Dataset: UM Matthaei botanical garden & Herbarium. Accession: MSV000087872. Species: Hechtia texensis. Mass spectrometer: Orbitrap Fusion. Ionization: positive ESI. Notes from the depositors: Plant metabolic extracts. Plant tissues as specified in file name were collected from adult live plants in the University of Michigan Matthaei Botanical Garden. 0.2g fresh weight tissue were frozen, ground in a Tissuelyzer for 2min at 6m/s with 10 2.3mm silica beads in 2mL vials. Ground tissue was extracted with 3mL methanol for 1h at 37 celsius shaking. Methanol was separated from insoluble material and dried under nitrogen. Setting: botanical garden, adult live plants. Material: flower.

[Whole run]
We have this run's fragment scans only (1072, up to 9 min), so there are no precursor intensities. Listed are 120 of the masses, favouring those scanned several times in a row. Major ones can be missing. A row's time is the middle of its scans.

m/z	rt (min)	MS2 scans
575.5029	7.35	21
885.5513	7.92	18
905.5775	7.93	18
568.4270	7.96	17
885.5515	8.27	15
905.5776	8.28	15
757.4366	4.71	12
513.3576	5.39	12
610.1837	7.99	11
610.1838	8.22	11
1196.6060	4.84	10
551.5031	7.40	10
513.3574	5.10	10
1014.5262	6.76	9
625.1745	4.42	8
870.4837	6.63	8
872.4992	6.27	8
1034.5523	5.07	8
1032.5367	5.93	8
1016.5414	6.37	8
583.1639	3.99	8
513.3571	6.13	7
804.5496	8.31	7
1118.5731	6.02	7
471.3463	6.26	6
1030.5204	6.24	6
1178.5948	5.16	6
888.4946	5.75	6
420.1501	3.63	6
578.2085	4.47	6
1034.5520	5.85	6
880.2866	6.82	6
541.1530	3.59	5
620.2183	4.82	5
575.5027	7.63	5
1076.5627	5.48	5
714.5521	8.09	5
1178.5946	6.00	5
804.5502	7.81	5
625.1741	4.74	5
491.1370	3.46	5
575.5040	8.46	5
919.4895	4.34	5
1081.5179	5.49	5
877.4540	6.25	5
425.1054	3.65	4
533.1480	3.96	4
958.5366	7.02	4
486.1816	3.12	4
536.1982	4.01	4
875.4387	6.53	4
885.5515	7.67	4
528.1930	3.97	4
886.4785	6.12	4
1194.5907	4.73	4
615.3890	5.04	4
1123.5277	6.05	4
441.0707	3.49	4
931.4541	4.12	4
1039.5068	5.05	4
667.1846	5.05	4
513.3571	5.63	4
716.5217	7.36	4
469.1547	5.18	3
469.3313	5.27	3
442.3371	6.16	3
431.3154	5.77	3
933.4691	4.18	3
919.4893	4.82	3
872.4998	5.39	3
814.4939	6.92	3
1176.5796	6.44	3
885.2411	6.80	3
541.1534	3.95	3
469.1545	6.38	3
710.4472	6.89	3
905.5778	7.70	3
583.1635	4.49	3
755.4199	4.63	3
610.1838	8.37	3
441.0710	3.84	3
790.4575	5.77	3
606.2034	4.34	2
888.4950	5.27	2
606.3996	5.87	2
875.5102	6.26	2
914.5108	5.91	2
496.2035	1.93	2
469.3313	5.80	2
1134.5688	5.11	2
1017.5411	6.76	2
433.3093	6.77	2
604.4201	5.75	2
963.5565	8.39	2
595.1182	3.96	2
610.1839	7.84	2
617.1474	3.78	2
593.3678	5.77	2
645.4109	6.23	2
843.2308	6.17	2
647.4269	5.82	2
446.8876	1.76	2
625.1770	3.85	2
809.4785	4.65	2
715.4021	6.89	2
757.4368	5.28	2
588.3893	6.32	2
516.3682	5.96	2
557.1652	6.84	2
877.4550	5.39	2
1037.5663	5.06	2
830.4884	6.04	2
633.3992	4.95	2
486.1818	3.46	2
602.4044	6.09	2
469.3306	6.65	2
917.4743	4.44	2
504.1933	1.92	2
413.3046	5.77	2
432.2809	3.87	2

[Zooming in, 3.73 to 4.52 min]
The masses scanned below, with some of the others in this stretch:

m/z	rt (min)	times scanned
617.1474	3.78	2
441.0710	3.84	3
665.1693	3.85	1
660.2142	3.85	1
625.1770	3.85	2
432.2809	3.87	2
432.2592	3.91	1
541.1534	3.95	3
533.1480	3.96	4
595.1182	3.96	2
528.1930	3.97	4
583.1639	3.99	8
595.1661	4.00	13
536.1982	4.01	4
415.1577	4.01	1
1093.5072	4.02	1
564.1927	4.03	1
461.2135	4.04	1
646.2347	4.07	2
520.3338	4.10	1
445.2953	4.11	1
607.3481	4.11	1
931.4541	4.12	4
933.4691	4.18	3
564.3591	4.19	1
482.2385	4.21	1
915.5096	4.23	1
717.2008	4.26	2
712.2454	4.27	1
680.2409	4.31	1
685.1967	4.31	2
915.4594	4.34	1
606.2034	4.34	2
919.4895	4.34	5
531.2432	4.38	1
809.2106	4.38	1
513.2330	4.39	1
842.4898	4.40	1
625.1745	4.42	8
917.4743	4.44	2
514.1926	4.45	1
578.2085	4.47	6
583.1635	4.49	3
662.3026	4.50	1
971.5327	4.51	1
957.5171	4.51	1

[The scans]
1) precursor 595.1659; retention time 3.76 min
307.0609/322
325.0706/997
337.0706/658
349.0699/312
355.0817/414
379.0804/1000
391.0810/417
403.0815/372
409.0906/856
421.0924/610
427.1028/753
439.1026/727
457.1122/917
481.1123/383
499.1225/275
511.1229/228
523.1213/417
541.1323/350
Putatively Vicenin 2 (C27H30O15, [M+H]+): O=c1cc(-c2ccc(O)cc2)oc2c(C3OC(CO)C(O)C(O)C3O)c(O)c(C3OC(CO)C(O)C(O)C3O)c(O)c12.
Peak formulas, by exact mass: 541.1323 = C27H25O12+ (loss of 3 H2O) | 523.1213 = C27H23O11+ | 511.1229 = C26H23O11+ | 499.1225 = C25H23O11+ | 481.1123 = C25H21O10+ | 457.1122 = C23H21O10+ | 427.1028 = C22H19O9+ | 355.0817 = C19H15O7+ | 337.0706 = C19H13O6+ | 325.0706 = C18H13O6+ | 307.0609 = C18H11O5+

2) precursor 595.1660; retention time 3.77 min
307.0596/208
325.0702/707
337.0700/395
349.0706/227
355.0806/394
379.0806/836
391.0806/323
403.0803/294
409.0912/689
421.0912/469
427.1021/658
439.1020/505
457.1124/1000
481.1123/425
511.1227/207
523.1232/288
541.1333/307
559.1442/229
Putatively Vicenin 2 (C27H30O15, [M+H]+): c1(O)c(C2OC(CO)C(O)C(O)C2O)c(O)c(C2OC(CO)C(O)C(O)C2O)c2oc(-c3ccc(O)cc3)cc(=O)c12.
Peak formulas, by exact mass: 559.1442 = C27H27O13+ (loss of 2 H2O) | 541.1333 = C27H25O12+ (loss of 3 H2O) | 523.1232 = C27H23O11+ | 511.1227 = C26H23O11+ | 481.1123 = C25H21O10+ | 457.1124 = C23H21O10+ | 427.1021 = C22H19O9+ | 355.0806 = C19H15O7+ | 337.0700 = C19H13O6+ | 325.0702 = C18H13O6+ | 307.0596 = C18H11O5+

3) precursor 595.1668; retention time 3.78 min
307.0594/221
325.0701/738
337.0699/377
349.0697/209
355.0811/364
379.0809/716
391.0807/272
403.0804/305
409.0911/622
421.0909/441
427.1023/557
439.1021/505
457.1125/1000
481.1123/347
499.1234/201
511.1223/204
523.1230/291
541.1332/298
Putatively Vicenin 2 (C27H30O15, [M+H]+): c1(O)c(C2OC(CO)C(O)C(O)C2O)c(O)c(C2OC(CO)C(O)C(O)C2O)c2oc(-c3ccc(O)cc3)cc(=O)c12.
Peak formulas, by exact mass: 541.1332 = C27H25O12+ (loss of 3 H2O) | 523.1230 = C27H23O11+ | 511.1223 = C26H23O11+ | 499.1234 = C25H23O11+ | 481.1123 = C25H21O10+ | 457.1125 = C23H21O10+ | 427.1023 = C22H19O9+ | 355.0811 = C19H15O7+ | 337.0699 = C19H13O6+ | 325.0701 = C18H13O6+ | 307.0594 = C18H11O5+

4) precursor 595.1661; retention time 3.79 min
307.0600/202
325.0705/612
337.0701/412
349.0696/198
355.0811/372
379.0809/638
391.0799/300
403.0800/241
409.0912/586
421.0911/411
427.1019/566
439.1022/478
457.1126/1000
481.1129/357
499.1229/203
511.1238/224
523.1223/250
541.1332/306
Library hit: Vicenin 2; C27H30O15; [M+H]+; O=c1cc(-c2ccc(O)cc2)oc2c(C3OC(CO)C(O)C(O)C3O)c(O)c(C3OC(CO)C(O)C(O)C3O)c(O)c12. No standard was run, so an isomer is possible.
Peak formulas, by exact mass: 541.1332 = C27H25O12+ (loss of 3 H2O) | 523.1223 = C27H23O11+ | 511.1238 = C26H23O11+ | 499.1229 = C25H23O11+ | 481.1129 = C25H21O10+ | 457.1126 = C23H21O10+ | 427.1019 = C22H19O9+ | 355.0811 = C19H15O7+ | 337.0701 = C19H13O6+ | 325.0705 = C18H13O6+ | 307.0600 = C18H11O5+

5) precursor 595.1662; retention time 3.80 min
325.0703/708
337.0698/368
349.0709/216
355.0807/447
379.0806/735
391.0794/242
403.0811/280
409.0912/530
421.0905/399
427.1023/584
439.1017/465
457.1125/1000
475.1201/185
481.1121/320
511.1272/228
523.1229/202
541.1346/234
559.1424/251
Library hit: Vicenin 2; C27H30O15; [M+H]+; O=c1cc(-c2ccc(O)cc2)oc2c(C3OC(CO)C(O)C(O)C3O)c(O)c(C3OC(CO)C(O)C(O)C3O)c(O)c12. Ambiguous: 5,7-dihydroxy-3-(4-hydroxyphenyl)-6,8-bis[3,4,5-trihydroxy-6-(hydroxymethyl)oxan-2-yl]chromen-4-one (O=c1c(-c2ccc(O)cc2)coc2c(C3OC(CO)C(O)C(O)C3O)c(O)c(C3OC(CO)C(O)C(O)C3O)c(O)c12) fits too.
Peak formulas, by exact mass: 559.1424 = C27H27O13+ (loss of 2 H2O) | 541.1346 = C27H25O12+ (loss of 3 H2O) | 523.1229 = C27H23O11+ | 481.1121 = C25H21O10+ | 457.1125 = C23H21O10+ | 427.1023 = C22H19O9+ | 355.0807 = C19H15O7+ | 337.0698 = C19H13O6+ | 325.0703 = C18H13O6+

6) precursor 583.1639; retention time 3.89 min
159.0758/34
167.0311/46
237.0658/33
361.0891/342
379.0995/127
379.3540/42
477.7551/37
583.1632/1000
Composition C24H32NaO15+; not identified further. (p = 0.98). Likely class: Cinnamic acids and derivatives.
Peak formulas, by exact mass: 583.1632 = C24H32NaO15+ precursor | 379.0995 = C16H20NaO9+ | 361.0891 = C16H18NaO8+ | 167.0311 = C6H8NaO4+
Ranked candidates for C24H32O15 [M+Na]+: COc1cc(C=CC(=O)OC2C(O)C(CO)OC2(CO)OC2OC(COC(C)=O)C(O)C(O)C2O)ccc1O 0.08 | COc1cc(C=CC(=O)OCC2OC(CO)(OC3OC(COC(C)=O)C(O)C(O)C3O)C(O)C2O)ccc1O 0.05 | COc1cc(C=CC(=O)OC2C(O)C(CO)OC2(COC(C)=O)OC2OC(CO)C(O)C(O)C2O)ccc1O 0.04 | other 0.83

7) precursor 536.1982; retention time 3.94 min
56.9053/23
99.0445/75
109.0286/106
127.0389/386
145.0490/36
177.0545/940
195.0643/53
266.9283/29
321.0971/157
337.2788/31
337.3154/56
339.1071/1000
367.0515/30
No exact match. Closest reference: Fructofuranosyl 6-O-(4-hydroxybenzoyl)-alpha-D-glucopyranoside, O=C(OCC1OC(OC2(CO)OC(CO)C(O)C2O)C(O)C(O)C1O)c1ccc(O)cc1 ([M+NH4]+ 480.1712), shifted by +56.0262 (+C3H4O). Formula C22H30O14, [M+NH4]+. The formula is firmer than the structure.
Peak formulas, by exact mass: 339.1071 = C16H19O8+ | 177.0545 = C10H9O3+ | 145.0490 = C6H9O4+ | 109.0286 = C6H5O2+ | 99.0445 = C5H7O2+

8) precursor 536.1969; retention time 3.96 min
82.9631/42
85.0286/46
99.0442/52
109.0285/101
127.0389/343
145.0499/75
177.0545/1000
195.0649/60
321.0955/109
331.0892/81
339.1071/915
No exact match. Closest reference: Fructofuranosyl 6-O-(4-hydroxybenzoyl)-alpha-D-glucopyranoside, O=C(OCC1OC(OC2(CO)OC(CO)C(O)C2O)C(O)C(O)C1O)c1ccc(O)cc1 ([M+NH4]+ 480.1712), shifted by +56.0262 (+C3H4O). Likely C22H30O14, observed as [M+NH4]+. The scaffold is a hypothesis.
Peak formulas, by exact mass: 339.1071 = C16H19O8+ | 195.0649 = C10H11O4+ | 177.0545 = C10H9O3+ | 145.0499 = C6H9O4+ | 109.0285 = C6H5O2+ | 99.0442 = C5H7O2+ | 85.0286 = C4H5O2+

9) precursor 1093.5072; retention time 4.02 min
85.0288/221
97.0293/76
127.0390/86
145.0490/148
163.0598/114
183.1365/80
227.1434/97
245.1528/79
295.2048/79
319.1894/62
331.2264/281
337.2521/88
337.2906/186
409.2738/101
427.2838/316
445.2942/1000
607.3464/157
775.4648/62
C51H81O25+; most likely C51H80O25 as [M+H]+. No structure assigned. (p = 0.72).
Peak formulas, by exact mass: 775.4648 = C43H67O12+ | 607.3464 = C33H51O10+ | 445.2942 = C27H41O5+ | 427.2838 = C27H39O4+ | 409.2738 = C27H37O3+ | 337.2906 = C25H37+ | 337.2521 = C24H33O+ | 331.2264 = C21H31O3+ | 319.1894 = C19H27O4+ | 295.2048 = C21H27O+ | 245.1528 = C16H21O2+ | 227.1434 = C16H19O+ | 163.0598 = C6H11O5+ | 145.0490 = C6H9O4+ | 97.0293 = C5H5O2+ | 85.0288 = C4H5O2+
Ranked candidates: CC1CCC2(OC1)OC1CC3C4CCC5CC(OC6OC(CO)C(OC7OC(CO)C(O)C(OC8OC(CO)C(O)C(O)C8O)C7OC7OC(CO)C(O)C(O)C7O)C(O)C6O)C(O)CC5(C)C4=CC(=O)C3(C)C1C2C as [M+H]+ 0.29 | CC1CCC2(OC1)OC1CC3C4CC(O)C5CC(OC6OC(CO)C(OC7OC(CO)C(O)C(OC8OC(CO)C(O)C(O)C8O)C7OC7OC(CO)C(O)C(O)C7O)C(O)C6O)C(O)CC5(C)C4CC(=O)C3(C)C1C2C as [M+H-H2O]+ 0.05 | CC(CCC1(O)OC2CC3C4CC=C5CC(OC6OC(CO)C(OC7OC(CO)C(O)C(O)C7OC7OC(CO)C(O)C(O)C7O)C(O)C6O)CC(O)C5(C)C4CC(=O)C3(C)C2C1C)COC1OC(CO)C(O)C(O)C1O as [M+H-H2O]+ 0.05 | other 0.61

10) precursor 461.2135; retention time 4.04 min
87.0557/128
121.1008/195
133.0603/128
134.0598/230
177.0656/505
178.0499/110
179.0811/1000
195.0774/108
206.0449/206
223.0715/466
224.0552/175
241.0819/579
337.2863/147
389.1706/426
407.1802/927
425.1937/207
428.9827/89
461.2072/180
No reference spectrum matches. Ranked ion formulas (unconfirmed): C20H33N2O10+, score 0.43; C21H29N6O6+, score 0.18. Losses from the precursor: 2 H2O to 425.1937. Fragments with one fitting formula: 121.1008 C9H13+, 87.0557 C3H7N2O+.

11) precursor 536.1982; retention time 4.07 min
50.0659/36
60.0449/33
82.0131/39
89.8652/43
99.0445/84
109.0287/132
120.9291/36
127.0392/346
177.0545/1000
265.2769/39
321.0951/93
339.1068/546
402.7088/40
C22H34NO14+; most likely C22H30O14 as [M+NH4]+. No structure assigned. (p = 0.99).
Peak formulas, by exact mass: 339.1068 = C16H19O8+ | 177.0545 = C10H9O3+ | 109.0287 = C6H5O2+ | 99.0445 = C5H7O2+
Ranked candidates for C22H30O14 [M+NH4]+: COc1cc(C=CC(=O)OCC2OC(CO)(OC3OC(CO)C(O)C(O)C3O)C(O)C2O)ccc1O 0.43 | Arillatose B, COc1cc(C=CC(=O)OCC2OC(OC3(CO)OC(CO)C(O)C3O)C(O)C(O)C2O)ccc1O 0.12 | Sibiricose A5, COc1cc(C=CC(=O)OC2C(O)C(CO)OC2(CO)OC2OC(CO)C(O)C(O)C2O)ccc1O 0.11 | COc1cc(C=CC(=O)OCC2OC(OC(C(O)CO)C(O)C(O)C=O)C(O)C(O)C2O)ccc1O 0.05 | other 0.29

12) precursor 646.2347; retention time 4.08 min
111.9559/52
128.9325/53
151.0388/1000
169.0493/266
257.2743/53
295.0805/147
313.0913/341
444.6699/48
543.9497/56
C28H40NO16+; most likely C28H36O16 as [M+NH4]+. No structure assigned. (p = 0.98). Likely class: Tannins.
Peak formulas, by exact mass: 313.0913 = C14H17O8+ | 295.0805 = C14H15O7+ | 169.0493 = C8H9O4+ | 151.0388 = C8H7O3+

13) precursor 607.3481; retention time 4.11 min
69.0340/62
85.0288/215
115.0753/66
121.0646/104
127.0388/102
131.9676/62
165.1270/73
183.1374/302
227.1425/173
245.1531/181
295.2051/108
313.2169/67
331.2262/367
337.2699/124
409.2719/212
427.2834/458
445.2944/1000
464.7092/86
C33H51O10+; most likely C33H50O10 as [M+H]+. No structure assigned. (p = 0.87).
Peak formulas, by exact mass: 445.2944 = C27H41O5+ | 427.2834 = C27H39O4+ | 331.2262 = C21H31O3+ | 313.2169 = C21H29O2+ | 295.2051 = C21H27O+ | 245.1531 = C16H21O2+ | 227.1425 = C16H19O+ | 183.1374 = C11H19O2+ | 165.1270 = C11H17O+ | 121.0646 = C8H9O+ | 115.0753 = C6H11O2+ | 85.0288 = C4H5O2+ | 69.0340 = C4H5O+

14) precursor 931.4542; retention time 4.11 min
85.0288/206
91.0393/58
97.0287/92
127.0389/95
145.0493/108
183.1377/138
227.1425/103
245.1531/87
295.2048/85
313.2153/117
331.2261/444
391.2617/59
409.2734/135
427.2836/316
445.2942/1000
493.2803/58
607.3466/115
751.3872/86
C45H71O20+; most likely C45H70O20 as [M+H]+. No structure assigned. (p = 0.82). Likely class: Steroids and steroid derivatives.
Peak formulas, by exact mass: 751.3872 = C39H59O14+ | 607.3466 = C33H51O10+ | 493.2803 = C27H41O8+ | 445.2942 = C27H41O5+ | 427.2836 = C27H39O4+ | 409.2734 = C27H37O3+ | 391.2617 = C27H35O2+ | 331.2261 = C21H31O3+ | 313.2153 = C21H29O2+ | 295.2048 = C21H27O+ | 245.1531 = C16H21O2+ | 227.1425 = C16H19O+ | 183.1377 = C11H19O2+ | 145.0493 = C6H9O4+ | 97.0287 = C5H5O2+ | 91.0393 = C3H7O3+ | 85.0288 = C4H5O2+

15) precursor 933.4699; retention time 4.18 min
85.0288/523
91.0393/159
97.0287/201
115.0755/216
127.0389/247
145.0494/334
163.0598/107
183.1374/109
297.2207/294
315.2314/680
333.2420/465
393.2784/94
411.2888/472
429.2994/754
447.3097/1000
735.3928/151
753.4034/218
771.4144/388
C45H73O20+; most likely C45H72O20 as [M+H]+. No structure assigned. (p = 0.94).
Peak formulas, by exact mass: 771.4144 = C39H63O15+ | 753.4034 = C39H61O14+ | 735.3928 = C39H59O13+ | 447.3097 = C27H43O5+ | 429.2994 = C27H41O4+ | 411.2888 = C27H39O3+ | 393.2784 = C27H37O2+ | 333.2420 = C21H33O3+ | 315.2314 = C21H31O2+ | 297.2207 = C21H29O+ | 183.1374 = C11H19O2+ | 163.0598 = C6H11O5+ | 145.0494 = C6H9O4+ | 115.0755 = C6H11O2+ | 97.0287 = C5H5O2+ | 91.0393 = C3H7O3+ | 85.0288 = C4H5O2+

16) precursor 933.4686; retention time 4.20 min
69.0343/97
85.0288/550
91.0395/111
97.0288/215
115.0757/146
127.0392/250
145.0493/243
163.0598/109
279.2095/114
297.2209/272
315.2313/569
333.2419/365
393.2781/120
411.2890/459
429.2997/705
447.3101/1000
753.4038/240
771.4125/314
C45H73O20+; most likely C45H72O20 as [M+H]+. No structure assigned. (p = 0.94).
Peak formulas, by exact mass: 753.4038 = C39H61O14+ | 447.3101 = C27H43O5+ | 429.2997 = C27H41O4+ | 411.2890 = C27H39O3+ | 393.2781 = C27H37O2+ | 333.2419 = C21H33O3+ | 315.2313 = C21H31O2+ | 297.2209 = C21H29O+ | 163.0598 = C6H11O5+ | 145.0493 = C6H9O4+ | 115.0757 = C6H11O2+ | 97.0288 = C5H5O2+ | 91.0395 = C3H7O3+ | 85.0288 = C4H5O2+ | 69.0343 = C4H5O+

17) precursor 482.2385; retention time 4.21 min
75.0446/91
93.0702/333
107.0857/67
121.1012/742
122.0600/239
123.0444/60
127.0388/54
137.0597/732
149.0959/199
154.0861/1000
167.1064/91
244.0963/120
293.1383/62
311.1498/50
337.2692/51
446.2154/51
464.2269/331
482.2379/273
Composition C24H36NO9+; not identified further. This scan alone may not settle the call. (p = 0.96).
Peak formulas, by exact mass: 482.2379 = C24H36NO9+ precursor | 464.2269 = C24H34NO8+ (loss of H2O) | 311.1498 = C16H23O6+ | 293.1383 = C16H21O5+ | 244.0963 = C14H14NO3+ | 167.1064 = C10H15O2+ | 154.0861 = C8H12NO2+ | 149.0959 = C10H13O+ | 137.0597 = C8H9O2+ | 123.0444 = C7H7O2+ | 121.1012 = C9H13+ | 107.0857 = C8H11+ | 93.0702 = C7H9+ | 75.0446 = C3H7O2+

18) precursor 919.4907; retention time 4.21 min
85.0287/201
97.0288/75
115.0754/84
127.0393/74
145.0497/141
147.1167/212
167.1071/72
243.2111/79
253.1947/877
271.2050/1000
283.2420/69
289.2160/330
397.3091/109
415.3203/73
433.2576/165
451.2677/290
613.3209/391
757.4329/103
Composition C45H75O19+; not identified further. (p = 0.99).
Peak formulas, by exact mass: 613.3209 = C31H49O12+ | 451.2677 = C25H39O7+ | 433.2576 = C25H37O6+ | 415.3203 = C27H43O3+ | 397.3091 = C27H41O2+ | 289.2160 = C19H29O2+ | 283.2420 = C21H31+ | 271.2050 = C19H27O+ | 253.1947 = C19H25+ | 243.2111 = C18H27+ | 167.1071 = C10H15O2+ | 147.1167 = C11H15+ | 145.0497 = C6H9O4+ | 115.0754 = C6H11O2+ | 97.0288 = C5H5O2+ | 85.0287 = C4H5O2+
Ranked candidates for C45H74O19 [M+H]+: CC(CCC1(O)OC2CC3C4CC=C5CC(OC6OC(CO)C(OC7OC(CO)C(O)C(O)C7O)C(O)C6O)CCC5(C)C4CCC3(C)C2C1C)COC1OC(CO)C(O)C(O)C1O 0.04 | Melongoside O, CC(CCC1(O)OC2CC3C4CC=C5CC(OC6OC(CO)C(O)C(OC7OC(CO)C(O)C(O)C7O)C6O)CCC5(C)C4CCC3(C)C2C1C)COC1OC(CO)C(O)C(O)C1O 0.04 | CC(CCC1(O)OC2CC3C4CC=C5CC(OC6OC(CO)C(O)C(O)C6OC6OC(CO)C(O)C(O)C6O)CCC5(C)C4CCC3(C)C2C1C)COC1OC(CO)C(O)C(O)C1O 0.03 | other 0.89

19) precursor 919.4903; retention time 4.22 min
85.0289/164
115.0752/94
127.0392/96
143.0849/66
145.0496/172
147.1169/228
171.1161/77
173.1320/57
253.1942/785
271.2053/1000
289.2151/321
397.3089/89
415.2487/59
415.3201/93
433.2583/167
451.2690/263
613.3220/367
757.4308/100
Composition C45H75O19+; not identified further. (p = 0.99). Likely class: Steroids and steroid derivatives.
Peak formulas, by exact mass: 613.3220 = C31H49O12+ | 451.2690 = C25H39O7+ | 433.2583 = C25H37O6+ | 415.3201 = C27H43O3+ | 415.2487 = C25H35O5+ | 397.3089 = C27H41O2+ | 289.2151 = C19H29O2+ | 271.2053 = C19H27O+ | 253.1942 = C19H25+ | 173.1320 = C13H17+ | 171.1161 = C13H15+ | 147.1169 = C11H15+ | 145.0496 = C6H9O4+ | 143.0849 = C11H11+ | 115.0752 = C6H11O2+ | 85.0289 = C4H5O2+
Ranked candidates for C45H74O19 [M+H]+: CC(CCC1(O)OC2CC3C4CC=C5CC(OC6OC(CO)C(OC7OC(CO)C(O)C(O)C7O)C(O)C6O)CCC5(C)C4CCC3(C)C2C1C)COC1OC(CO)C(O)C(O)C1O 0.04 | Melongoside O, CC(CCC1(O)OC2CC3C4CC=C5CC(OC6OC(CO)C(O)C(OC7OC(CO)C(O)C(O)C7O)C6O)CCC5(C)C4CCC3(C)C2C1C)COC1OC(CO)C(O)C(O)C1O 0.04 | CC(CCC1(O)OC2CC3C4CC=C5CC(OC6OC(CO)C(O)C(O)C6OC6OC(CO)C(O)C(O)C6O)CCC5(C)C4CCC3(C)C2C1C)COC1OC(CO)C(O)C(O)C1O 0.03 | other 0.89

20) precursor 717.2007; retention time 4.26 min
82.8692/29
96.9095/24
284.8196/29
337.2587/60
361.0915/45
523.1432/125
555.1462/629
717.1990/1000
Composition C32H38NaO17+; not identified further. (p = 0.99).
Peak formulas, by exact mass: 717.1990 = C32H38NaO17+ precursor | 555.1462 = C26H28NaO12+

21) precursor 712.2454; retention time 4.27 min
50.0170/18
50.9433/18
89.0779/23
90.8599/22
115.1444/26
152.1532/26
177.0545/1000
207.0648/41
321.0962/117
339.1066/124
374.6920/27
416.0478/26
[M+NH4]+ of C32H38O17; a weak lead is COc1cc(C=CC(=O)OCC2OC(CO)(OC3OC(CO)C(O)C(O)C3OC(=O)C=Cc3ccc(O)c(OC)c3)C(O)C2O)ccc1O or something close to it. (p = 0.52).
Peak formulas, by exact mass: 339.1066 = C16H19O8+ | 321.0962 = C16H17O7+ | 207.0648 = C11H11O4+ | 177.0545 = C10H9O3+

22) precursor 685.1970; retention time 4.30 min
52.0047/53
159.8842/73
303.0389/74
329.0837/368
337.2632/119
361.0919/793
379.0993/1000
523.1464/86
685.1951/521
Tentative composition C28H38NaO18+. (p = 0.81).
Peak formulas, by exact mass: 685.1951 = C28H38NaO18+ precursor | 379.0993 = C16H20NaO9+ | 361.0919 = C18H17O8+ | 329.0837 = C12H18NaO9+

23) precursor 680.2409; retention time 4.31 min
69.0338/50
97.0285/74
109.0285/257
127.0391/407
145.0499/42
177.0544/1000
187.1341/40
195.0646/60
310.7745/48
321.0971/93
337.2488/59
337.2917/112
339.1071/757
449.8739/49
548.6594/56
C28H42NO18+; most likely C28H38O18 as [M+NH4]+. No structure assigned. (p = 0.71).
Peak formulas, by exact mass: 339.1071 = C16H19O8+ | 321.0971 = C16H17O7+ | 195.0646 = C10H11O4+ | 177.0544 = C10H9O3+ | 145.0499 = C6H9O4+ | 109.0285 = C6H5O2+ | 97.0285 = C5H5O2+ | 69.0338 = C4H5O+

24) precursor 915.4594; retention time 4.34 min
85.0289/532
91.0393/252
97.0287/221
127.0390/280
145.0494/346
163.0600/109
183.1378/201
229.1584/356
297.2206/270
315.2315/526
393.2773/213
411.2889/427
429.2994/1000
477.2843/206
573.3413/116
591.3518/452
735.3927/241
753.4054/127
C45H71O19+; most likely C45H70O19 as [M+H]+. No structure assigned. (p = 0.83).
Peak formulas, by exact mass: 753.4054 = C39H61O14+ | 735.3927 = C39H59O13+ | 591.3518 = C33H51O9+ | 573.3413 = C33H49O8+ | 477.2843 = C27H41O7+ | 429.2994 = C27H41O4+ | 411.2889 = C27H39O3+ | 393.2773 = C27H37O2+ | 315.2315 = C21H31O2+ | 297.2206 = C21H29O+ | 229.1584 = C16H21O+ | 183.1378 = C11H19O2+ | 163.0600 = C6H11O5+ | 145.0494 = C6H9O4+ | 97.0287 = C5H5O2+ | 91.0393 = C3H7O3+ | 85.0289 = C4H5O2+

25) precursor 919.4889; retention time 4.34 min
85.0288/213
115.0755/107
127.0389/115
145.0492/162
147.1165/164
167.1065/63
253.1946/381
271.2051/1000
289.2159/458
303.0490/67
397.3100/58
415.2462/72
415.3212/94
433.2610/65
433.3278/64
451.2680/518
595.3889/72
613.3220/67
Composition C45H75O19+; not identified further. (p = 0.99).
Peak formulas, by exact mass: 613.3220 = C31H49O12+ | 451.2680 = C25H39O7+ | 433.2610 = C25H37O6+ | 415.3212 = C27H43O3+ | 415.2462 = C25H35O5+ | 397.3100 = C27H41O2+ | 303.0490 = C15H11O7+ | 289.2159 = C19H29O2+ | 271.2051 = C19H27O+ | 253.1946 = C19H25+ | 167.1065 = C10H15O2+ | 147.1165 = C11H15+ | 145.0492 = C6H9O4+ | 115.0755 = C6H11O2+ | 85.0288 = C4H5O2+
Ranked candidates for C45H74O19 [M+H]+: CC(CCC1(O)OC2CC3C4CC=C5CC(OC6OC(CO)C(OC7OC(CO)C(O)C(O)C7O)C(O)C6O)CCC5(C)C4CCC3(C)C2C1C)COC1OC(CO)C(O)C(O)C1O 0.04 | Melongoside O, CC(CCC1(O)OC2CC3C4CC=C5CC(OC6OC(CO)C(O)C(OC7OC(CO)C(O)C(O)C7O)C6O)CCC5(C)C4CCC3(C)C2C1C)COC1OC(CO)C(O)C(O)C1O 0.04 | CC(CCC1(O)OC2CC3C4CC=C5CC(OC6OC(CO)C(O)C(O)C6OC6OC(CO)C(O)C(O)C6O)CCC5(C)C4CCC3(C)C2C1C)COC1OC(CO)C(O)C(O)C1O 0.03 | other 0.89

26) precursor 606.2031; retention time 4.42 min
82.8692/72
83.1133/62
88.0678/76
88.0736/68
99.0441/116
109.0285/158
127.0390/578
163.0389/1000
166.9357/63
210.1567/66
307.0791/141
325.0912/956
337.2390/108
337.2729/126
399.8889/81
C25H36NO16+; most likely C25H32O16 as [M+NH4]+. No structure assigned. (p = 0.97).
Peak formulas, by exact mass: 337.2390 = C20H33O4+ | 325.0912 = C15H17O8+ | 163.0389 = C9H7O3+ | 109.0285 = C6H5O2+ | 99.0441 = C5H7O2+

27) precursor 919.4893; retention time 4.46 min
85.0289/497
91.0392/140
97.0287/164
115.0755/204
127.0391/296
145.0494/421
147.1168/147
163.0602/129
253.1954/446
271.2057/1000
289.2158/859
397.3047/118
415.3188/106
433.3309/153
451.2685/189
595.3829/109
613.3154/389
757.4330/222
Composition C45H75O19+; not identified further. (p = 0.99). Likely class: Steroids and steroid derivatives.
Peak formulas, by exact mass: 595.3829 = C33H55O9+ | 451.2685 = C25H39O7+ | 433.3309 = C27H45O4+ | 289.2158 = C19H29O2+ | 271.2057 = C19H27O+ | 253.1954 = C19H25+ | 163.0602 = C6H11O5+ | 147.1168 = C11H15+ | 145.0494 = C6H9O4+ | 115.0755 = C6H11O2+ | 97.0287 = C5H5O2+ | 91.0392 = C3H7O3+ | 85.0289 = C4H5O2+
Ranked candidates for C45H74O19 [M+H]+: CC(CCC1(O)OC2CC3C4CC=C5CC(OC6OC(CO)C(OC7OC(CO)C(O)C(O)C7O)C(O)C6O)CCC5(C)C4CCC3(C)C2C1C)COC1OC(CO)C(O)C(O)C1O 0.04 | Melongoside O, CC(CCC1(O)OC2CC3C4CC=C5CC(OC6OC(CO)C(O)C(OC7OC(CO)C(O)C(O)C7O)C6O)CCC5(C)C4CCC3(C)C2C1C)COC1OC(CO)C(O)C(O)C1O 0.04 | CC(CCC1(O)OC2CC3C4CC=C5CC(OC6OC(CO)C(O)C(O)C6OC6OC(CO)C(O)C(O)C6O)CCC5(C)C4CCC3(C)C2C1C)COC1OC(CO)C(O)C(O)C1O 0.03 | other 0.89

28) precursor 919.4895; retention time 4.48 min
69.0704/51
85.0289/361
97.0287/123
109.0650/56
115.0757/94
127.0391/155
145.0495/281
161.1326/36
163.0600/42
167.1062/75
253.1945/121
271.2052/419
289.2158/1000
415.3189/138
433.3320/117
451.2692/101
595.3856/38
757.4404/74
Composition C45H75O19+; not identified further. (p = 0.99).
Peak formulas, by exact mass: 757.4404 = C39H65O14+ | 451.2692 = C25H39O7+ | 433.3320 = C27H45O4+ | 289.2158 = C19H29O2+ | 271.2052 = C19H27O+ | 253.1945 = C19H25+ | 167.1062 = C10H15O2+ | 163.0600 = C6H11O5+ | 145.0495 = C6H9O4+ | 115.0757 = C6H11O2+ | 109.0650 = C7H9O+ | 97.0287 = C5H5O2+ | 85.0289 = C4H5O2+ | 69.0704 = C5H9+
Ranked candidates for C45H74O19 [M+H]+: CC(CCC1(O)OC2CC3C4CC=C5CC(OC6OC(CO)C(OC7OC(CO)C(O)C(O)C7O)C(O)C6O)CCC5(C)C4CCC3(C)C2C1C)COC1OC(CO)C(O)C(O)C1O 0.04 | Melongoside O, CC(CCC1(O)OC2CC3C4CC=C5CC(OC6OC(CO)C(O)C(OC7OC(CO)C(O)C(O)C7O)C6O)CCC5(C)C4CCC3(C)C2C1C)COC1OC(CO)C(O)C(O)C1O 0.04 | CC(CCC1(O)OC2CC3C4CC=C5CC(OC6OC(CO)C(O)C(O)C6OC6OC(CO)C(O)C(O)C6O)CCC5(C)C4CCC3(C)C2C1C)COC1OC(CO)C(O)C(O)C1O 0.03 | other 0.89

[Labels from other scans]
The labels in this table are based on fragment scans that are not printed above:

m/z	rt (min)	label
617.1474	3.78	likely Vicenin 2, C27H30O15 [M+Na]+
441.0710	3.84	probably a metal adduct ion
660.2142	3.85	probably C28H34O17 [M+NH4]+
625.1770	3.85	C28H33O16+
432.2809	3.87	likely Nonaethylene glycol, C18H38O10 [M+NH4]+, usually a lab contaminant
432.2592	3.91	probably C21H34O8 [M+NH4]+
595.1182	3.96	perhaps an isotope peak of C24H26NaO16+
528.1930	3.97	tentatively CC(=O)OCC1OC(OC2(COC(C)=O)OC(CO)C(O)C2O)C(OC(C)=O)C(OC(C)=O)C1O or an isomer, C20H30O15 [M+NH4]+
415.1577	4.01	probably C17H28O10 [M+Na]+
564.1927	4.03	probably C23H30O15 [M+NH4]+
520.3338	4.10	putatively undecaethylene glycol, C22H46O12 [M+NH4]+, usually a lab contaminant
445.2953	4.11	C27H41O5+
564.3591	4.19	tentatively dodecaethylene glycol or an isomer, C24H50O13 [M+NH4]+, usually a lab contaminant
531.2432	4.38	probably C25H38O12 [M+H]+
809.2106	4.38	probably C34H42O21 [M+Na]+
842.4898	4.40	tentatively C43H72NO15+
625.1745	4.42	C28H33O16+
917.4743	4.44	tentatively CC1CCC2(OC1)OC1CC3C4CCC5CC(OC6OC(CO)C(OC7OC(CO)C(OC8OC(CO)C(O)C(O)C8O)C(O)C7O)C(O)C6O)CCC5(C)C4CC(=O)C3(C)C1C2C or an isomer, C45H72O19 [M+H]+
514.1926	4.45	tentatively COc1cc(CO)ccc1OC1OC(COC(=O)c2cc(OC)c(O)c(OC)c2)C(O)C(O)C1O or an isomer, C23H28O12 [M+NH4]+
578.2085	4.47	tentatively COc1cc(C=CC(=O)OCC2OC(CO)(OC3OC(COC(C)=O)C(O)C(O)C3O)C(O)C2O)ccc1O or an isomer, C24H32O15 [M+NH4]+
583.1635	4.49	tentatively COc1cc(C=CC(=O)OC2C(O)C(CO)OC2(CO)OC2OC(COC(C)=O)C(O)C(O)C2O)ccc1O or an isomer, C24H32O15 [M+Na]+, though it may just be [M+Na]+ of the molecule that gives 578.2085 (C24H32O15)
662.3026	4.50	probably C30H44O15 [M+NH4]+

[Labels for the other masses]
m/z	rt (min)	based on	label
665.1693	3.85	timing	probably [M+Na]+ of the molecule that gives 660.2142 (C28H34O17)
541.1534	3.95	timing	probably [M+Na]+ of the molecule that gives 536.1982 (C22H30O14)
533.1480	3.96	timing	probably [M+Na]+ of the molecule that gives 528.1930 (C20H30O15)
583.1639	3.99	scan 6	C24H32NaO15+
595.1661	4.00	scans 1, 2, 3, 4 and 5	putatively Vicenin 2, C27H30O15 [M+H]+
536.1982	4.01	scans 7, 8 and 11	probably C22H30O14 [M+NH4]+
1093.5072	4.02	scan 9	probably C51H80O25 [M+H]+
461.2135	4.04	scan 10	not assigned
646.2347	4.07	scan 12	probably C28H36O16 [M+NH4]+
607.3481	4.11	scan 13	probably C33H50O10 [M+H]+
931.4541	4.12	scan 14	probably C45H70O20 [M+H]+
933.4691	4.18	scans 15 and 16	probably C45H72O20 [M+H]+
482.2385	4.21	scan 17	probably C24H36NO9+
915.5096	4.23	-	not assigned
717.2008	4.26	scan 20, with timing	probably [M+Na]+ of the molecule that gives 712.2454 (C32H38O17)
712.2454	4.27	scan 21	tentatively COc1cc(C=CC(=O)OCC2OC(CO)(OC3OC(CO)C(O)C(O)C3OC(=O)C=Cc3ccc(O)c(OC)c3)C(O)C2O)ccc1O or an isomer, C32H38O17 [M+NH4]+
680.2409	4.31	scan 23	probably C28H38O18 [M+NH4]+
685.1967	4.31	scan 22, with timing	probably [M+Na]+ of the molecule that gives 680.2409 (C28H38O18)
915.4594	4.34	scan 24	probably C45H70O19 [M+H]+
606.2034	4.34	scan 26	probably C25H32O16 [M+NH4]+
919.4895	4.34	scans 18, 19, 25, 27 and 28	C45H75O19+
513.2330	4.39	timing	probably [M+H-H2O]+ of the molecule that gives 531.2432 (C25H38O12)
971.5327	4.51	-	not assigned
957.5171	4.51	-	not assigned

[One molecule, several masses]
- At 3.85 min, 2 masses probably come from one molecule, C28H34O17: 660.2142 [M+NH4]+ and 665.1693 [M+Na]+.
- At 3.97 min, 2 masses probably come from one molecule, tentatively CC(=O)OCC1OC(OC2(COC(C)=O)OC(CO)C(O)C2O)C(OC(C)=O)C(OC(C)=O)C1O or an isomer (C20H30O15): 528.1930 [M+NH4]+ and 533.1480 [M+Na]+.
- At 4.01 min, 2 masses probably come from one molecule, C22H30O14: 536.1982 [M+NH4]+ and 541.1534 [M+Na]+.
- At 4.27 min, 2 masses probably come from one molecule, tentatively COc1cc(C=CC(=O)OCC2OC(CO)(OC3OC(CO)C(O)C(O)C3OC(=O)C=Cc3ccc(O)c(OC)c3)C(O)C2O)ccc1O or an isomer (C32H38O17): 712.2454 [M+NH4]+ and 717.2008 [M+Na]+.
- At 4.31 min, 2 masses probably come from one molecule, C28H38O18: 680.2409 [M+NH4]+ and 685.1967 [M+Na]+.
- At 4.38 min, 2 masses probably come from one molecule, C25H38O12: 531.2432 [M+H]+ and 513.2330 [M+H-H2O]+.